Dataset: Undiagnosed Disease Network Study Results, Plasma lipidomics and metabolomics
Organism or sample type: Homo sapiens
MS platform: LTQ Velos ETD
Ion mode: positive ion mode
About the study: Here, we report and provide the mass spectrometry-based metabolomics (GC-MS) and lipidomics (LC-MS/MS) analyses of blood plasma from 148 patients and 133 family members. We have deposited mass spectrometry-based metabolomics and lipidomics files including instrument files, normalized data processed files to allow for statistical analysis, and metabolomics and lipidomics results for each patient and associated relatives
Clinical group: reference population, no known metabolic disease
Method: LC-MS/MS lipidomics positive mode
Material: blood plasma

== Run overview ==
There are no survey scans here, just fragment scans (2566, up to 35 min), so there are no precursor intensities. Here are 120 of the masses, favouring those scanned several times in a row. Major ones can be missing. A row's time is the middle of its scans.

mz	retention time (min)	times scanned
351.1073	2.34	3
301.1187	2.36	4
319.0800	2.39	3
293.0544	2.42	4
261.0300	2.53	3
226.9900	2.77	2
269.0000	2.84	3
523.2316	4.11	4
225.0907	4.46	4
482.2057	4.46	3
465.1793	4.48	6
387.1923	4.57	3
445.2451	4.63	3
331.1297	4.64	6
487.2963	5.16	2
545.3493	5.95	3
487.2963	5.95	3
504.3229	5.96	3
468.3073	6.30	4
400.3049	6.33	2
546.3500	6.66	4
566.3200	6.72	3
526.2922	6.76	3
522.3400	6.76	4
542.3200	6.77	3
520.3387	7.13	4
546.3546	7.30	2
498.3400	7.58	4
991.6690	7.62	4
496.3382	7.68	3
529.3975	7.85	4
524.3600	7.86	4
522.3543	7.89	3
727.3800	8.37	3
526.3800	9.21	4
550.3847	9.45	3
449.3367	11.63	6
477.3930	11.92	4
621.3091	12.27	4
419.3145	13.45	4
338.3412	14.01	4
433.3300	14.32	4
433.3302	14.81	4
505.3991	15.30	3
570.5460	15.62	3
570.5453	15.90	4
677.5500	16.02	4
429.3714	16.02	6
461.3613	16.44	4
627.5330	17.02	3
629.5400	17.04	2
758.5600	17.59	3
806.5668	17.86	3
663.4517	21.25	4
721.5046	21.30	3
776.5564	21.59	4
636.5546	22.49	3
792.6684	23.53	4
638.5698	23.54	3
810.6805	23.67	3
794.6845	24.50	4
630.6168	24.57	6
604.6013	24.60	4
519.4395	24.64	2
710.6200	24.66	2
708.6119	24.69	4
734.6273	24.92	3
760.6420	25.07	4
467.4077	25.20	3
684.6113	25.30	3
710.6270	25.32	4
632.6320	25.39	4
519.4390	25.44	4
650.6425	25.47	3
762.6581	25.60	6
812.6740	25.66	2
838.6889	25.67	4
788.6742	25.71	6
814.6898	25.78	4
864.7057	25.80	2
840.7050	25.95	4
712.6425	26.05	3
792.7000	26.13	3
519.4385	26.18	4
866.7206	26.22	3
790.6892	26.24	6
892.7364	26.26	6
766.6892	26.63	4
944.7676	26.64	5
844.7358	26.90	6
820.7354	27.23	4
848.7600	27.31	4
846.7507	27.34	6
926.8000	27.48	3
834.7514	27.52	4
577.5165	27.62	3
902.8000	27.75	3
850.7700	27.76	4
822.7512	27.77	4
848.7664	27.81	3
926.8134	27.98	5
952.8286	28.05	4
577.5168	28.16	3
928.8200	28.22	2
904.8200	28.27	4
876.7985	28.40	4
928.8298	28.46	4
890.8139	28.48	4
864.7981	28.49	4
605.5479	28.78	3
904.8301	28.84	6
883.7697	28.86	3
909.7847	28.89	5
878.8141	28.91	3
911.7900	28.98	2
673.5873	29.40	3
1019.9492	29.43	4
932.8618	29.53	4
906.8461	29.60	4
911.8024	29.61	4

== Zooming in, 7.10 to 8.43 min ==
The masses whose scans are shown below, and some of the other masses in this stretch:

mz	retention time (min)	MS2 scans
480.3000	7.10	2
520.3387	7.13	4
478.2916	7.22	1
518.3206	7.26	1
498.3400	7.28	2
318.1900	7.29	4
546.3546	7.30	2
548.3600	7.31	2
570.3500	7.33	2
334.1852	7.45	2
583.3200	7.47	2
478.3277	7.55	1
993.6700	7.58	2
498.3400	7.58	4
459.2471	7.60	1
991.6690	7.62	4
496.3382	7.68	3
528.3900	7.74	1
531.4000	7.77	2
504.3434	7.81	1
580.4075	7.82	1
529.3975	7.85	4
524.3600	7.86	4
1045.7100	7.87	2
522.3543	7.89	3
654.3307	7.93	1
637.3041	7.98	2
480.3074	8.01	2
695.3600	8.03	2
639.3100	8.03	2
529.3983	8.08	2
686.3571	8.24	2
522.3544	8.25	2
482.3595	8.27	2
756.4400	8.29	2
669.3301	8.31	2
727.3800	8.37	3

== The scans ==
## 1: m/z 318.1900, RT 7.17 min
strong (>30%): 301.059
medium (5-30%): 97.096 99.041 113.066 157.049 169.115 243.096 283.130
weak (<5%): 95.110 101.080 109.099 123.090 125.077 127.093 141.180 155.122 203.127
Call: Composition C15H28NO6+; not identified further. This scan alone may not settle the call. Much of the strong signal is not assigned to this ion.

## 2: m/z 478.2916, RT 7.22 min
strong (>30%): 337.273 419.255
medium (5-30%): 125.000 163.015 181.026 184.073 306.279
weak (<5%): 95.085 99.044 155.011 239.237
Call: Composition C23H45NO7P+; not identified further. Confidence 1.00. Class: Glycerophospholipids.
Assigned peaks:
  m/z 419.255 C21H40O6P+ (loss of C2H5NO)
  m/z 337.273 C21H37O3+
  m/z 306.279 C20H36NO+
  m/z 184.073 C5H15NO4P+
  m/z 181.026 C5H10O5P+
  m/z 163.015 C5H8O4P+
  m/z 125.000 C2H6O4P+

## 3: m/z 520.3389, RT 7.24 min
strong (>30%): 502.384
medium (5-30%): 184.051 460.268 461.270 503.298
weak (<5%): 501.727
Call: Tentative composition C26H51NO7P+. This scan alone may not settle the call. Much of the strong signal is not assigned to this ion.

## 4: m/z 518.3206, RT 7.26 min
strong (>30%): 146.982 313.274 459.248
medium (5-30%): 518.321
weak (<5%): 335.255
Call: A weak lead: LPC 16:0, C24H50NO7P, [M+Na]+. Confidence 0.64.
Assigned peaks:
  m/z 518.321 C24H50NNaO7P+ precursor
  m/z 459.248 C21H41NaO7P+ (loss of C3H9N)
  m/z 313.274 C19H37O3+
  m/z 146.982 C2H5NaO4P+

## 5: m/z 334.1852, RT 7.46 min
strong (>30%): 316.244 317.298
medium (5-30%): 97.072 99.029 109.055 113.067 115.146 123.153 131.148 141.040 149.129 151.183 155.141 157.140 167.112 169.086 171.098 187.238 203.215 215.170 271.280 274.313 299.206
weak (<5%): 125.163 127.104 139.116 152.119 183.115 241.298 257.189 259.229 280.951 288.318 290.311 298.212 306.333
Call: Composition C15H28NO7+; not identified further. This scan alone may not settle the call.

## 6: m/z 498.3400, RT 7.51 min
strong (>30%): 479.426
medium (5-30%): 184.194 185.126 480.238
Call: Tentative composition C27H48NO7+. This scan alone may not settle the call. Much of the strong signal is not assigned to this ion.

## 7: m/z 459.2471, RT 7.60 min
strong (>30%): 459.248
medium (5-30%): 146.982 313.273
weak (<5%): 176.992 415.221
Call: [M+Na]+ of C21H41O7P; a weak lead is C=COP(=O)(O)OCC(O)COC(=O)CCCCCCCCCCCCCCC or something close to it. Confidence 0.51.
Assigned peaks:
  m/z 459.248 C21H41NaO7P+ precursor
  m/z 415.221 C19H37NaO6P+ (loss of C2H4O)
  m/z 313.273 C19H37O3+
  m/z 146.982 C2H5NaO4P+
Structure candidates for C21H41O7P [M+Na]+, most likely first:
  0.25 C=COP(=O)(O)OCC(O)COC(=O)CCCCCCCCCCCCCCC
  0.10 CCCCCCCCCCCCCCCC(=O)OCC(O)COP1(=O)OCCO1 (in silico)
  0.65 other

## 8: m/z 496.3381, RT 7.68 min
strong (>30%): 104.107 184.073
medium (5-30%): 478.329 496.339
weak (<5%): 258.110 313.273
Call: Fragments are those of a lysophosphatidylcholine. Mass fits LPC 16:0, C24H50NO7P, as [M+H]+.
Assigned peaks:
  m/z 496.339 C24H51NO7P+ precursor
  m/z 478.329 C24H49NO6P+ (loss of H2O)
  m/z 184.073 C5H15NO4P+
  m/z 104.107 C5H14NO+

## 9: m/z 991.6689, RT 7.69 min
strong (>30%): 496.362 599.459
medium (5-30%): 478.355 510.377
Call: Appears at about the same time as scan 8, and the two masses fit one molecule, C24H50NO7P, as [M+H]+ there and [2M+H]+ here. That would make the ion C48H101N2O14P2+.
Assigned peaks:
  m/z 510.377 C29H52NO6+
  m/z 496.362 C28H50NO6+

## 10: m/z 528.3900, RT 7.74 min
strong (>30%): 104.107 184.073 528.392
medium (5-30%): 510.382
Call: Tentative formulas, best first: C28H55N3O4P+ 0.10. Losses from the precursor: H2O to 510.382. Fragments with one fitting formula: 104.107 C5H14NO+. Commonly read as 104.107 (choline), though other structures fit.

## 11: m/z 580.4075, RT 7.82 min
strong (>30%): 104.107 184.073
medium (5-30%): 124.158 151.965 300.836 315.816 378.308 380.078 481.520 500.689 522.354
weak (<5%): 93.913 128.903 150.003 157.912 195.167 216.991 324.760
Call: Tentative composition C28H59N3O7P+. This scan alone may not settle the call. Confidence 0.72.
Assigned peaks:
  m/z 522.354 C26H53NO7P+ (loss of C2H6N2)
  m/z 184.073 C5H15NO4P+
  m/z 104.107 C5H14NO+

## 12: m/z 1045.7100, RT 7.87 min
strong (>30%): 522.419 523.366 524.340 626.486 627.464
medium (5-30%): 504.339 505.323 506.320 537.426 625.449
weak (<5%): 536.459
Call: Tentative composition C52H105N2O14P2+. What was isolated is the M+2 isotope of that ion.

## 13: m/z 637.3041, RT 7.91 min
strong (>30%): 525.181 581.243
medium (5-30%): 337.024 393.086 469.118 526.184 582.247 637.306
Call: Tentative composition C33H51O8P2+. Confidence 0.58.
Assigned peaks:
  m/z 637.306 C33H51O8P2+ precursor
  m/z 581.243 C29H43O8P2+ (loss of C4H8)
  m/z 525.181 C25H35O8P2+
  m/z 469.118 C21H27O8P2+
  m/z 393.086 C15H23O8P2+
  m/z 337.024 C11H15O8P2+
Structure candidates for C33H50O8P2 [M+H]+, most likely first:
  0.47 CC(C)(C)c1ccc(OP2(=O)OCC3(CO2)COP(=O)(Oc2ccc(C(C)(C)C)cc2C(C)(C)C)OC3)c(C(C)(C)C)c1
  0.53 other

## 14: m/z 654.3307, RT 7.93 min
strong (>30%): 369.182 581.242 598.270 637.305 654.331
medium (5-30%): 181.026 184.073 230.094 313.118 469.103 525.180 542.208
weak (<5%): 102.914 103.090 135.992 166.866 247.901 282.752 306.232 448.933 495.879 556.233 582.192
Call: Tentative composition C33H54NO8P2+. This scan alone may not settle the call. Confidence 0.77.
Assigned peaks:
  m/z 654.331 C33H54NO8P2+ precursor
  m/z 637.305 C33H51O8P2+ (loss of NH3)
  m/z 598.270 C29H46NO8P2+ (loss of C4H8)
  m/z 581.242 C29H43O8P2+ (loss of C4H11N)
  m/z 525.180 C25H35O8P2+
  m/z 369.182 C19H30O5P+
  m/z 230.094 C10H17NO3P+
  m/z 184.073 C5H15NO4P+
  m/z 181.026 C5H10O5P+

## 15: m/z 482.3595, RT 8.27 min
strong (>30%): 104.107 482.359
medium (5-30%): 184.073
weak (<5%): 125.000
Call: Likely the lipid LPC O-16:0 (C24H52NO6P, [M+H]+). Confidence 0.84.
Assigned peaks:
  m/z 482.359 C24H53NO6P+ precursor
  m/z 184.073 C5H15NO4P+
  m/z 125.000 C2H6O4P+
  m/z 104.107 C5H14NO+

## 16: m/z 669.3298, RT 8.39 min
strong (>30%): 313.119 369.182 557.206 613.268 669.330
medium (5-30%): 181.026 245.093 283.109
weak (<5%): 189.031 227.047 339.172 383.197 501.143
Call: Tentative formulas, best first: C34H55O9P2+ 0.18. Losses from the precursor: C4H8 to 613.268.

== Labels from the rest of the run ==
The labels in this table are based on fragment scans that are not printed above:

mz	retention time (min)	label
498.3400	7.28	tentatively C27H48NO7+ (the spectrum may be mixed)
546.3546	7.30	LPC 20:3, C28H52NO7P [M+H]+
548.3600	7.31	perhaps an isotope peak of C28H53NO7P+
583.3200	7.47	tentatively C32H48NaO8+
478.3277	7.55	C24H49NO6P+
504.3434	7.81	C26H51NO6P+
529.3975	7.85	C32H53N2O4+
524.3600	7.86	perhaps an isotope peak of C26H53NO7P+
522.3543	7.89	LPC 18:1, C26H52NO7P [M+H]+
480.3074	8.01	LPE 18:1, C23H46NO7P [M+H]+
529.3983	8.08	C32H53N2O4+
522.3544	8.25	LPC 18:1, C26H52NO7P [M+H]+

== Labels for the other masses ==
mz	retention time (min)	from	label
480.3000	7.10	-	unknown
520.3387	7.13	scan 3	tentatively C26H51NO7P+ (the spectrum may be mixed)
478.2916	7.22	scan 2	C23H45NO7P+
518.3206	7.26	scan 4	tentatively LPC 16:0, C24H50NO7P [M+Na]+
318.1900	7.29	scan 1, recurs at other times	probably C15H28NO6+ (the spectrum may be mixed) (perhaps background, or a peak's tail)
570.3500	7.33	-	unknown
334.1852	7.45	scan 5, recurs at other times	probably C15H28NO7+ (perhaps background, or a peak's tail)
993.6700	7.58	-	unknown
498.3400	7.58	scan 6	tentatively C27H48NO7+ (the spectrum may be mixed)
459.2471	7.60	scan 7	tentatively C=COP(=O)(O)OCC(O)COC(=O)CCCCCCCCCCCCCCC or an isomer, C21H41O7P [M+Na]+
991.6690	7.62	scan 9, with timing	probably [2M+H]+ of the molecule that gives 496.3382 (LPC 16:0)
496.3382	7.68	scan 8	LPC 16:0, C24H50NO7P [M+H]+
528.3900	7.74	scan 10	unknown
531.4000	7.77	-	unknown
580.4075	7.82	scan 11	tentatively C28H59N3O7P+
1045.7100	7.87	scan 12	perhaps an isotope peak of C52H105N2O14P2+
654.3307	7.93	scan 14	tentatively C33H54NO8P2+
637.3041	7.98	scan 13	tentatively C33H51O8P2+
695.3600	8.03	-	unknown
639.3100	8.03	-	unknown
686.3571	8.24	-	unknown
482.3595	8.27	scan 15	likely LPC O-16:0, C24H52NO6P [M+H]+
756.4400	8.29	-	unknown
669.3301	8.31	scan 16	unknown
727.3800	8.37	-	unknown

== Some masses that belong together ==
- At 7.68 min, 2 masses probably come from one molecule, LPC 16:0 (C24H50NO7P): 496.3382 [M+H]+ and 991.6690 [2M+H]+.